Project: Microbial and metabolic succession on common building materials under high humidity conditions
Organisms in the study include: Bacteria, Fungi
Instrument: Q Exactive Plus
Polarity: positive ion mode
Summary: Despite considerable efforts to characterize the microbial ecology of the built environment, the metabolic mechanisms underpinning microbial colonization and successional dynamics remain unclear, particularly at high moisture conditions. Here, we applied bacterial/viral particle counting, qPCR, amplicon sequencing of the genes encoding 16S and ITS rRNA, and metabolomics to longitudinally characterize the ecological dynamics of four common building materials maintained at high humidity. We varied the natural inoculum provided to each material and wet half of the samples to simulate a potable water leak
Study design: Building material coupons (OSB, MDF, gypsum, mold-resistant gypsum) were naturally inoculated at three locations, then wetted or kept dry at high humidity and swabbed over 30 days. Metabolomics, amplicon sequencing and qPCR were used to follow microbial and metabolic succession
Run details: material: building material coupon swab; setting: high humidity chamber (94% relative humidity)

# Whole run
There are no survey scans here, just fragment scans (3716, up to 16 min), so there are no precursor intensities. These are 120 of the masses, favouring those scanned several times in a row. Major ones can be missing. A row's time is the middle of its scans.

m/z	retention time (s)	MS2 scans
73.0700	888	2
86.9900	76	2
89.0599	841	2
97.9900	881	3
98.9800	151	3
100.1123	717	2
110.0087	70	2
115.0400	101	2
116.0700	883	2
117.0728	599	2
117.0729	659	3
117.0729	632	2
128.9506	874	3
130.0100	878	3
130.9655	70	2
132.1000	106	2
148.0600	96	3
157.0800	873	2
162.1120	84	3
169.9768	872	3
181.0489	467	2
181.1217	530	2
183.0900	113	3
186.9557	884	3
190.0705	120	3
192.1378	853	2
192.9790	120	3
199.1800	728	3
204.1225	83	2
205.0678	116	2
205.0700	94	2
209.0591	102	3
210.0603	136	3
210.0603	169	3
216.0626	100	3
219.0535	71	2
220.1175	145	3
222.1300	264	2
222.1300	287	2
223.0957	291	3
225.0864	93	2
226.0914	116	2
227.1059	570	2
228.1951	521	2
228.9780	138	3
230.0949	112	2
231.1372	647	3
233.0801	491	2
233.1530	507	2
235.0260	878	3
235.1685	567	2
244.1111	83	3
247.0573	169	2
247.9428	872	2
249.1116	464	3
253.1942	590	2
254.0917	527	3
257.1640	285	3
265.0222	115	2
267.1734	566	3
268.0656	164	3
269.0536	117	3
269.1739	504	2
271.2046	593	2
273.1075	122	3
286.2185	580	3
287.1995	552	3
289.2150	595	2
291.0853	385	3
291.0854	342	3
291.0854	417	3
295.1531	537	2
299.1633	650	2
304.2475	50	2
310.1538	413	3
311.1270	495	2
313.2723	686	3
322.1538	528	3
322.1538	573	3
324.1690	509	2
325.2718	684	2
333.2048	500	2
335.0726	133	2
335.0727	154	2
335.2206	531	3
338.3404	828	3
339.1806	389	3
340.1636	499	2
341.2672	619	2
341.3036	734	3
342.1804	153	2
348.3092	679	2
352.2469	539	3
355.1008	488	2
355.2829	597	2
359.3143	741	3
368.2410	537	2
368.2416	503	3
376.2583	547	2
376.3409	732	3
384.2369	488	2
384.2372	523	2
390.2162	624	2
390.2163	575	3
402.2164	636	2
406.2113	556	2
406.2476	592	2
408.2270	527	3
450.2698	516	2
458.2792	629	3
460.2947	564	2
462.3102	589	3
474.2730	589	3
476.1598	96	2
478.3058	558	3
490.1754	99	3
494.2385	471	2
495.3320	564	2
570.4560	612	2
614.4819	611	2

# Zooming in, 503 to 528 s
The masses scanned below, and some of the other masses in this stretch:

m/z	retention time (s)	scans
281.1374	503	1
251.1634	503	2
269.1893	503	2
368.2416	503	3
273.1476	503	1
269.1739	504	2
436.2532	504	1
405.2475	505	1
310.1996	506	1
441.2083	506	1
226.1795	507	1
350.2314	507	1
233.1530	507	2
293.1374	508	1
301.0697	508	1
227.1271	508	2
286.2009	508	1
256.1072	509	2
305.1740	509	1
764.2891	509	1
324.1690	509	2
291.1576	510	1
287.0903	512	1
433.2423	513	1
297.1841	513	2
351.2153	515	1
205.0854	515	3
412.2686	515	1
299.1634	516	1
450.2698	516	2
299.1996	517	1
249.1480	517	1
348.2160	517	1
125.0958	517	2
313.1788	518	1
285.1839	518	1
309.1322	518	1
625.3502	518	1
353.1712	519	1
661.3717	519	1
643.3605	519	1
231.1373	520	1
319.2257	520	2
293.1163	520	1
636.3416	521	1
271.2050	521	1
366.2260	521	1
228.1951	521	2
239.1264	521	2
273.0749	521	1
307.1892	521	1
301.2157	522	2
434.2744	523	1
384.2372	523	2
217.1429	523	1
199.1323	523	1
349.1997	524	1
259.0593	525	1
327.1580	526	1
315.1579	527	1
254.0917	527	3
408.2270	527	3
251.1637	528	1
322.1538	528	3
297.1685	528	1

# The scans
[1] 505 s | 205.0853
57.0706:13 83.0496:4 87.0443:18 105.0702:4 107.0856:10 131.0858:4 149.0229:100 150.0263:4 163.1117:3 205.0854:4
The ion is C12H13O3+.
Peak formulas, by exact mass:
  205.0854 C12H13O3+ (precursor)
  149.0229 C8H5O3+ loss of C4H8
  107.0856 C8H11+ loss of C4H2O3
  87.0443 C4H7O2+
  83.0496 C5H7O+
  57.0706 C4H9+

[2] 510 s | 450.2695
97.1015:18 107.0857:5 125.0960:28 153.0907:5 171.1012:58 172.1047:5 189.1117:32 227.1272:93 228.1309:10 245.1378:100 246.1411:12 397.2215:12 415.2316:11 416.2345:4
Best ion formula, uncertain: C21H40NO9+.
Peak formulas, by exact mass:
  415.2316 C21H35O8+ loss of H2O + NH3
  397.2215 C21H33O7+ loss of 2 H2O + NH3
  245.1378 C12H21O5+
  227.1272 C12H19O4+
  189.1117 C9H17O4+
  171.1012 C9H15O3+
  153.0907 C9H13O2+
  125.0960 C8H13O+
  107.0857 C8H11+
  97.1015 C7H13+

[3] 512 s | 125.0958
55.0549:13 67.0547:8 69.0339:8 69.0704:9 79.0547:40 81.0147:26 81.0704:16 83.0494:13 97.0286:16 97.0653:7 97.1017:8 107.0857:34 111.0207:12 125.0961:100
The ion is C8H13O+.
Peak formulas, by exact mass:
  125.0961 C8H13O+ (precursor)
  107.0857 C8H11+ loss of H2O
  97.1017 C7H13+ loss of CO
  97.0653 C6H9O+ loss of C2H4
  83.0494 C5H7O+ loss of C3H6
  81.0704 C6H9+ loss of C2H4O
  79.0547 C6H7+ loss of C2H6O
  69.0704 C5H9+ loss of C3H4O
  69.0339 C4H5O+ loss of C4H8
  67.0547 C5H7+ loss of C3H6O
  55.0549 C4H7+ loss of C4H6O

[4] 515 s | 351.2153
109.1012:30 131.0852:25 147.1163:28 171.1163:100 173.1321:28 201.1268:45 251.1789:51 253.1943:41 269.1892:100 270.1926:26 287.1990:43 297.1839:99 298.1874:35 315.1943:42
The ion is C20H31O5+.
Peak formulas, by exact mass:
  315.1943 C20H27O3+ loss of 2 H2O
  297.1839 C20H25O2+ loss of 3 H2O
  287.1990 C19H27O2+ loss of CH2O2 + H2O
  269.1892 C19H25O+
  253.1943 C19H25+
  251.1789 C19H23+
  201.1268 C14H17O+
  173.1321 C13H17+
  171.1163 C13H15+
  147.1163 C11H15+
  131.0852 C10H11+
  109.1012 C8H13+

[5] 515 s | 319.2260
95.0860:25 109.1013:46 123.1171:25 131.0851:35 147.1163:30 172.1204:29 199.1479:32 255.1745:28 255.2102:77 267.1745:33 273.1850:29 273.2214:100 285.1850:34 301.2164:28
The ion is C20H31O3+. Class: Prenol lipids.
Peak formulas, by exact mass:
  301.2164 C20H29O2+ loss of H2O
  285.1850 C19H25O2+
  273.2214 C19H29O+ loss of CH2O2
  273.1850 C18H25O2+ loss of C2H6O
  267.1745 C19H23O+
  255.2102 C19H27+ loss of CH2O2 + H2O
  255.1745 C18H23O+
  199.1479 C15H19+
  147.1163 C11H15+
  131.0851 C10H11+
  123.1171 C9H15+
  109.1013 C8H13+
  95.0860 C7H11+

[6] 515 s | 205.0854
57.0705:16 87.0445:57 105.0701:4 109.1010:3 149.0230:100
The ion is C12H13O3+.
Peak formulas, by exact mass:
  149.0230 C8H5O3+ loss of C4H8
  105.0701 C8H9+
  87.0445 C4H7O2+
  57.0705 C4H9+

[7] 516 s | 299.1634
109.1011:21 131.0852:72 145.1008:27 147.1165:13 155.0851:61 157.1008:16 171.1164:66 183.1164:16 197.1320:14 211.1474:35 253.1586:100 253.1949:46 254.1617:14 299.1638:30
The ion is C19H23O3+.
Peak formulas, by exact mass:
  299.1638 C19H23O3+ (precursor)
  253.1586 C18H21O+ loss of CH2O2
  211.1474 C16H19+ loss of C3H4O3
  197.1320 C15H17+
  183.1164 C14H15+
  171.1164 C13H15+
  157.1008 C12H13+
  155.0851 C12H11+
  147.1165 C11H15+
  145.1008 C11H13+
  131.0852 C10H11+
  109.1011 C8H13+

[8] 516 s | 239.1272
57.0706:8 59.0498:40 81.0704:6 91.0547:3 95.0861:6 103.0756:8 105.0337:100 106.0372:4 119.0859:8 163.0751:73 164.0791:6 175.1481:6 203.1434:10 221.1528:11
Likely formula C13H18O4 ([M+H]+, ion C13H19O4+).
Candidates for C13H18O4 [M+H]+, with the chance of each:
  2-[2-(2-methoxyethoxy)ethoxy]-1-phenylethanone, COCCOCCOCC(=O)c1ccccc1, p=14%
  1-(2-hydroxypropoxy)propan-2-yl benzoate, CC(O)COCC(C)OC(=O)c1ccccc1, p=9%
  something else, p=77%
Peak formulas, by exact mass:
  163.0751 C10H11O2+ loss of C3H8O2
  119.0859 C9H11+
  105.0337 C7H5O+
  103.0756 C5H11O2+
  95.0861 C7H11+
  81.0704 C6H9+
  59.0498 C3H7O+
  57.0706 C4H9+

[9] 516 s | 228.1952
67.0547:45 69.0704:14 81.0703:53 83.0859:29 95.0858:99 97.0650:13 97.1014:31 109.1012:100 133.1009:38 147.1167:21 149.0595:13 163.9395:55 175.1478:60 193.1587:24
The ion is C13H26NO2+.
Peak formulas, by exact mass:
  193.1587 C13H21O+ loss of H2O + NH3
  175.1478 C13H19+ loss of 2 H2O + NH3
  147.1167 C11H15+
  133.1009 C10H13+
  109.1012 C8H13+
  97.1014 C7H13+
  97.0650 C6H9O+
  95.0858 C7H11+
  83.0859 C6H11+
  81.0703 C6H9+
  69.0704 C5H9+
  67.0547 C5H7+

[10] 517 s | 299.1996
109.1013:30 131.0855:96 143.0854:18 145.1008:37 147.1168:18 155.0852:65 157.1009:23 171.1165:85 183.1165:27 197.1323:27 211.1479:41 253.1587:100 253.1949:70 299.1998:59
The ion is C20H27O2+.
Peak formulas, by exact mass:
  299.1998 C20H27O2+ (precursor)
  253.1949 C19H25+ loss of CH2O2
  253.1587 C18H21O+ loss of C2H6O
  211.1479 C16H19+ loss of C4H8O2
  197.1323 C15H17+
  183.1165 C14H15+
  171.1165 C13H15+
  157.1009 C12H13+
  155.0852 C12H11+
  147.1168 C11H15+
  145.1008 C11H13+
  143.0854 C11H11+
  131.0855 C10H11+
  109.1013 C8H13+

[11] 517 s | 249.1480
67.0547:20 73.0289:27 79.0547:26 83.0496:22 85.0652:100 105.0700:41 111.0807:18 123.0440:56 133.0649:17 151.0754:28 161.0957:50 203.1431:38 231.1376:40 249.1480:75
The ion is C15H21O3+.
Peak formulas, by exact mass:
  249.1480 C15H21O3+ (precursor)
  231.1376 C15H19O2+ loss of H2O
  203.1431 C14H19O+ loss of CH2O2
  161.0957 C11H13O+ loss of C4H8O2
  151.0754 C9H11O2+ loss of C6H10O
  133.0649 C9H9O+
  123.0440 C7H7O2+
  111.0807 C7H11O+
  105.0700 C8H9+
  85.0652 C5H9O+
  83.0496 C5H7O+
  79.0547 C6H7+
  73.0289 C3H5O2+
  67.0547 C5H7+

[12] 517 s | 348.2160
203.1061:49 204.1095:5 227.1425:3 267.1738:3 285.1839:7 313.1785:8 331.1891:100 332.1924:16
Likely formula C20H26O4 ([M+NH4]+, ion C20H30NO4+).
Candidates for C20H26O4 [M+NH4]+, with the chance of each:
  15-Hydroxy-7-oxodehydroabietic acid, CC(C)(O)c1ccc2c(c1)C(=O)CC1C(C)(C(=O)O)CCCC21C, p=17%
  something else, p=83%
Peak formulas, by exact mass:
  331.1891 C20H27O4+ loss of NH3
  313.1785 C20H25O3+ loss of H2O + NH3
  285.1839 C19H25O2+ loss of CH5NO2
  203.1061 C13H15O2+

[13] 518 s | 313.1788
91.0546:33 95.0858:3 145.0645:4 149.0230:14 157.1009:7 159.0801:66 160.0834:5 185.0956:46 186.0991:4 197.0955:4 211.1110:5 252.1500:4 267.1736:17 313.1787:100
The ion is C20H25O3+.
Peak formulas, by exact mass:
  313.1787 C20H25O3+ (precursor)
  267.1736 C19H23O+ loss of CH2O2
  211.1110 C15H15O+
  197.0955 C14H13O+
  185.0956 C13H13O+
  159.0801 C11H11O+
  157.1009 C12H13+
  149.0230 C8H5O3+
  145.0645 C10H9O+
  91.0546 C7H7+

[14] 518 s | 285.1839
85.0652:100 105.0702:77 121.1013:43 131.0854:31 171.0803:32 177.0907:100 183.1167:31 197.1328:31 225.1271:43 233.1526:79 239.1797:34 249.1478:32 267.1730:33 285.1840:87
The ion is C19H25O2+.
Peak formulas, by exact mass:
  285.1840 C19H25O2+ (precursor)
  267.1730 C19H23O+ loss of H2O
  239.1797 C18H23+ loss of CH2O2
  233.1526 C15H21O2+ loss of C4H4
  225.1271 C16H17O+ loss of C3H8O
  197.1328 C15H17+ loss of C4H8O2
  183.1167 C14H15+
  177.0907 C11H13O2+
  171.0803 C12H11O+
  131.0854 C10H11+
  121.1013 C9H13+
  105.0702 C8H9+
  85.0652 C5H9O+

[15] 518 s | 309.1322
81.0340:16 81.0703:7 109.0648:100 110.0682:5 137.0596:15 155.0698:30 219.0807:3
Likely formula C16H20O6 ([M+H]+, ion C16H21O6+).
Candidates for C16H20O6 [M+H]+, with the chance of each:
  pyrenophorin, CC1CCC(=O)C=CC(=O)OC(C)CCC(=O)C=CC(=O)O1, p=40%
  C=C(C)C(=O)OCCCC(=O)OC1C2CC3C(=O)OC1C3C2, p=5%
  something else, p=55%
Peak formulas, by exact mass:
  155.0698 C8H11O3+
  137.0596 C8H9O2+
  109.0648 C7H9O+
  81.0703 C6H9+
  81.0340 C5H5O+

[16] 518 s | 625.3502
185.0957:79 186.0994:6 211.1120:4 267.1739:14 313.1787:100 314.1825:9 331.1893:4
The ion is C40H49O6+.
Peak formulas, by exact mass:
  313.1787 C20H25O3+
  267.1739 C19H23O+
  185.0957 C13H13O+

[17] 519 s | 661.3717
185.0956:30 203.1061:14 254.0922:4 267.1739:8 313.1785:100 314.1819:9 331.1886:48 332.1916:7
Comes out with scan 12, and the two masses fit one molecule, C20H26O4, as [M+NH4]+ there and [2M+H]+ here. That would make the ion C40H53O8+.
Peak formulas, by exact mass:
  331.1886 C20H27O4+
  313.1785 C20H25O3+
  267.1739 C19H23O+
  203.1061 C13H15O2+
  185.0956 C13H13O+

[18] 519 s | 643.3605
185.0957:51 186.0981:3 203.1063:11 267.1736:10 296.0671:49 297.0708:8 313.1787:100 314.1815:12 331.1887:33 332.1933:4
The ion is C40H51O7+. This ion alone may not settle the call.
Peak formulas, by exact mass:
  331.1887 C20H27O4+
  313.1787 C20H25O3+
  296.0671 C17H12O5+•
  267.1736 C19H23O+
  203.1063 C13H15O2+
  185.0957 C13H13O+

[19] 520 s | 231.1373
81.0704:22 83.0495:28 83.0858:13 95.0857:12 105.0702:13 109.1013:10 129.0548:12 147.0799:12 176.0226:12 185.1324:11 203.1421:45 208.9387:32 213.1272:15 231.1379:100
The ion is C15H19O2+.
Peak formulas, by exact mass:
  231.1379 C15H19O2+ (precursor)
  213.1272 C15H17O+ loss of H2O
  203.1421 C14H19O+ loss of CO
  185.1324 C14H17+ loss of CH2O2
  147.0799 C10H11O+ loss of C5H8O
  109.1013 C8H13+
  105.0702 C8H9+
  95.0857 C7H11+
  83.0858 C6H11+
  83.0495 C5H7O+
  81.0704 C6H9+

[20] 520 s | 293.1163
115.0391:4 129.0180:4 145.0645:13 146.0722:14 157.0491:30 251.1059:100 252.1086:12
The ion is C19H17O3+.
Peak formulas, by exact mass:
  251.1059 C17H15O2+ loss of C2H2O
  146.0722 C10H10O+•
  145.0645 C10H9O+
  115.0391 C5H7O3+

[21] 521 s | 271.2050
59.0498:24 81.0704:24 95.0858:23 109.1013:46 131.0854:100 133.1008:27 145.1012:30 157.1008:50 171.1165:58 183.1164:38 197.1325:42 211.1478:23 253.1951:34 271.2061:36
The ion is C19H27O+.
Peak formulas, by exact mass:
  271.2061 C19H27O+ (precursor)
  253.1951 C19H25+ loss of H2O
  211.1478 C16H19+ loss of C3H8O
  197.1325 C15H17+ loss of C4H10O
  183.1164 C14H15+ loss of C5H12O
  171.1165 C13H15+
  157.1008 C12H13+
  145.1012 C11H13+
  133.1008 C10H13+
  131.0854 C10H11+
  109.1013 C8H13+
  95.0858 C7H11+
  81.0704 C6H9+
  59.0498 C3H7O+

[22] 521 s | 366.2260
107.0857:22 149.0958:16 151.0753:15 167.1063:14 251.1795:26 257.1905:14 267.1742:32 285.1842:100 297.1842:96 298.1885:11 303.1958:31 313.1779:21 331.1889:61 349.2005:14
Likely formula C20H28O5 ([M+NH4]+, ion C20H32NO5+).
Peak formulas, by exact mass:
  349.2005 C20H29O5+ loss of NH3
  331.1889 C20H27O4+ loss of H2O + NH3
  303.1958 C19H27O3+ loss of CH5NO2
  285.1842 C19H25O2+
  267.1742 C19H23O+
  257.1905 C18H25O+
  251.1795 C19H23+
  167.1063 C10H15O2+
  151.0753 C9H11O2+
  149.0958 C10H13O+
  107.0857 C8H11+

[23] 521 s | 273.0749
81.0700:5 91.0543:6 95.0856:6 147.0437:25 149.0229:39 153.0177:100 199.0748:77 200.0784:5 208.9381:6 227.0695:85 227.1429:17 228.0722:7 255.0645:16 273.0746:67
C15H12O5, [M+H]+: Pinobanksin or an isomer (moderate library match). O=C1c2c(O)cc(O)cc2OC(c2ccccc2)C1O The spectrum does not separate it from O=C1C(O)c2c(O)cc(O)cc2OC1c1ccccc1.
Peak formulas, by exact mass:
  273.0746 C15H13O5+ (precursor)
  255.0645 C15H11O4+ loss of H2O
  227.0695 C14H11O3+ loss of CH2O2
  199.0748 C13H11O2+ loss of C2H2O3
  153.0177 C7H5O4+
  149.0229 C8H5O3+
  91.0543 C7H7+

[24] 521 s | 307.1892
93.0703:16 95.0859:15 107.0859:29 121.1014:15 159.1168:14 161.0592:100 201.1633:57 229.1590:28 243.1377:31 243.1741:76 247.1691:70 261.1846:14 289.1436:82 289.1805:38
The ion is C18H27O4+.
Peak formulas, by exact mass:
  289.1805 C18H25O3+ loss of H2O
  261.1846 C17H25O2+ loss of CH2O2
  247.1691 C16H23O2+ loss of C2H4O2
  243.1741 C17H23O+ loss of CH2O2 + H2O
  243.1377 C16H19O2+
  229.1590 C16H21O+ loss of C2H6O3
  201.1633 C15H21+
  161.0592 C10H9O2+
  159.1168 C12H15+
  121.1014 C9H13+
  107.0859 C8H11+
  95.0859 C7H11+
  93.0703 C7H9+

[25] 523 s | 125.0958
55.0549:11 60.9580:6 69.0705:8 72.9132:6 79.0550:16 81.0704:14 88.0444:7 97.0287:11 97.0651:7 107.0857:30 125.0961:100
The ion is C8H13O+. May be an in-source fragment.
Peak formulas, by exact mass:
  125.0961 C8H13O+ (precursor)
  107.0857 C8H11+ loss of H2O
  97.0651 C6H9O+ loss of C2H4
  81.0704 C6H9+ loss of C2H4O
  79.0550 C6H7+ loss of C2H6O
  69.0705 C5H9+ loss of C3H4O
  55.0549 C4H7+ loss of C4H6O

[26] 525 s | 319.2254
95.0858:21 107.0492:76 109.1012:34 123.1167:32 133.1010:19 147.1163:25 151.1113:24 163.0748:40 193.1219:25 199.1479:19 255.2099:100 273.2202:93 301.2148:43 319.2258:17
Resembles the [M+H-H2O]+ spectrum of 7-hydroxy-1,4a-dimethyl-9-oxo-7-propan-2-yl-2,3,4,4b,5,6,10,10a-octahydrophenanthrene-1-carboxylic acid (CC(C)C1(O)C=C2C(=O)CC3C(C)(C(=O)O)CCCC3(C)C2CC1, m/z 317.2111); the precursor differs by +H2. Ion formula C20H31O3+. The formula is firmer than the structure.
Peak formulas, by exact mass:
  319.2258 C20H31O3+ (precursor)
  301.2148 C20H29O2+ loss of H2O
  273.2202 C19H29O+ loss of CH2O2
  255.2099 C19H27+ loss of CH2O2 + H2O
  199.1479 C15H19+
  151.1113 C10H15O+
  147.1163 C11H15+
  133.1010 C10H13+
  123.1167 C9H15+
  109.1012 C8H13+
  107.0492 C7H7O+
  95.0858 C7H11+

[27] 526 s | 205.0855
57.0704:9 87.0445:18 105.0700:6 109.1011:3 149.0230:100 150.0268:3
The ion is C12H13O3+.
Peak formulas, by exact mass:
  149.0230 C8H5O3+ loss of C4H8
  105.0700 C8H9+
  87.0445 C4H7O2+
  57.0704 C4H9+

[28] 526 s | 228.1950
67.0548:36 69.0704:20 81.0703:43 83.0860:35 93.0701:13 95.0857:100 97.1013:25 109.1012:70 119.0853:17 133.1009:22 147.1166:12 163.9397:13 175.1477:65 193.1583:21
The ion is C13H26NO2+. Class: Fatty Acyls.
Peak formulas, by exact mass:
  193.1583 C13H21O+ loss of H2O + NH3
  175.1477 C13H19+ loss of 2 H2O + NH3
  147.1166 C11H15+
  133.1009 C10H13+
  119.0853 C9H11+
  109.1012 C8H13+
  97.1013 C7H13+
  95.0857 C7H11+
  93.0701 C7H9+
  83.0860 C6H11+
  81.0703 C6H9+
  69.0704 C5H9+
  67.0548 C5H7+

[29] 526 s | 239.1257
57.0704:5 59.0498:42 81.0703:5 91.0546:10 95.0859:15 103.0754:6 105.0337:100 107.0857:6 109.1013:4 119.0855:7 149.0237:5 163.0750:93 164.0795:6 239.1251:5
Likely formula C13H18O4 ([M+H]+, ion C13H19O4+).
Candidates for C13H18O4 [M+H]+, with the chance of each:
  2-[2-(2-methoxyethoxy)ethoxy]-1-phenylethanone, COCCOCCOCC(=O)c1ccccc1, p=14%
  1-(2-hydroxypropoxy)propan-2-yl benzoate, CC(O)COCC(C)OC(=O)c1ccccc1, p=9%
  something else, p=77%
Peak formulas, by exact mass:
  239.1251 C13H19O4+ (precursor)
  163.0750 C10H11O2+ loss of C3H8O2
  119.0855 C9H11+
  109.1013 C8H13+
  107.0857 C8H11+
  105.0337 C7H5O+
  103.0754 C5H11O2+
  95.0859 C7H11+
  91.0546 C7H7+
  81.0703 C6H9+
  59.0498 C3H7O+
  57.0704 C4H9+

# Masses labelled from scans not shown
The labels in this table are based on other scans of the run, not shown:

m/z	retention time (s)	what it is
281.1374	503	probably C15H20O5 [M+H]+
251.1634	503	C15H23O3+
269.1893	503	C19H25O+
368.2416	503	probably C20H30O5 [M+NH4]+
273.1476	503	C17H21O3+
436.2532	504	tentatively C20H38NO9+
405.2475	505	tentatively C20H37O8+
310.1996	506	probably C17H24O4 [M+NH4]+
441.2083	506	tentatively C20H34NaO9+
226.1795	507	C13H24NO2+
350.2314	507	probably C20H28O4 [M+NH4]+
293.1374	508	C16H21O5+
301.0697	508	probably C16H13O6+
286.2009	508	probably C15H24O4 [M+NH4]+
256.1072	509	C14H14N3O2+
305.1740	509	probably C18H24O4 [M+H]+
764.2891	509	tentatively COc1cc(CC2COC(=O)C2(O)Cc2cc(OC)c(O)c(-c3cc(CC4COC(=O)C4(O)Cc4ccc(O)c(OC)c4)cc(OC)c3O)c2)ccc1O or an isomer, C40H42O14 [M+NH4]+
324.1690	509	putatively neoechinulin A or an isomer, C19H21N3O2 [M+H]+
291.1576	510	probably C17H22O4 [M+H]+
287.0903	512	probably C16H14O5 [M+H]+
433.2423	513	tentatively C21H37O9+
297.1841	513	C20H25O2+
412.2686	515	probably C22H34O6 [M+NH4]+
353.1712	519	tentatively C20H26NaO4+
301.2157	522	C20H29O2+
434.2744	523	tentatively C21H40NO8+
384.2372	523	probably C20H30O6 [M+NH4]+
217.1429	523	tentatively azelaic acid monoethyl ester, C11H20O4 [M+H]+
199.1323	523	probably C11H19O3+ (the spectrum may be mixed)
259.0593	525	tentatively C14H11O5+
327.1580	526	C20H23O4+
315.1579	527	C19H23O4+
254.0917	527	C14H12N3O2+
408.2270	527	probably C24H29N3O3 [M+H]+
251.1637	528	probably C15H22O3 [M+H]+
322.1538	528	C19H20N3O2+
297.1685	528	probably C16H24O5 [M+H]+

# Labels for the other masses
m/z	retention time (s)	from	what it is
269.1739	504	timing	probably [M+H]+ of the molecule that gives 286.2009 (C15H24O4)
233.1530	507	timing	probably [M+H-2H2O]+ of the molecule that gives 286.2009 (C15H24O4)
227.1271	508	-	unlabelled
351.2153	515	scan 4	C20H31O5+
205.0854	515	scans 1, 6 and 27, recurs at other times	C12H13O3+ (perhaps background, or a peak's tail)
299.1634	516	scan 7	C19H23O3+
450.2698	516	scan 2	tentatively C21H40NO9+
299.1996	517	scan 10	C20H27O2+
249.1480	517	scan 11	C15H21O3+
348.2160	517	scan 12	probably C20H26O4 [M+NH4]+
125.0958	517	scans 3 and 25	C8H13O+
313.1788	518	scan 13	C20H25O3+
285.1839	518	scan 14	C19H25O2+
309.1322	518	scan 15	probably C16H20O6 [M+H]+
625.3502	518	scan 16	C40H49O6+
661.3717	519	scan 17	C40H53O8+
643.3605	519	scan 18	probably C40H51O7+
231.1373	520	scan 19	C15H19O2+
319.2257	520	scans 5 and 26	C20H31O3+
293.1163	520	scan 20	C19H17O3+
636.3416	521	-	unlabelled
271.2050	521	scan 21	C19H27O+
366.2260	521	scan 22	probably C20H28O5 [M+NH4]+
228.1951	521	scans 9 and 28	C13H26NO2+
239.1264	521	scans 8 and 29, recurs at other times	probably C13H18O4 [M+H]+ (perhaps background, or a peak's tail)
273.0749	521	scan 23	tentatively Pinobanksin or an isomer, C15H12O5 [M+H]+
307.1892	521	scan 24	C18H27O4+
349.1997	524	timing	probably [M+H-H2O]+ of the molecule that gives 384.2372 (C20H30O6)

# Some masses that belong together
- At 508 s, 3 masses probably come from one molecule, C15H24O4: 286.2009 [M+NH4]+, 269.1739 [M+H]+ and 233.1530 [M+H-2H2O]+.
- At 523 s, 2 masses probably come from one molecule, C20H30O6: 384.2372 [M+NH4]+ and 349.1997 [M+H-H2O]+.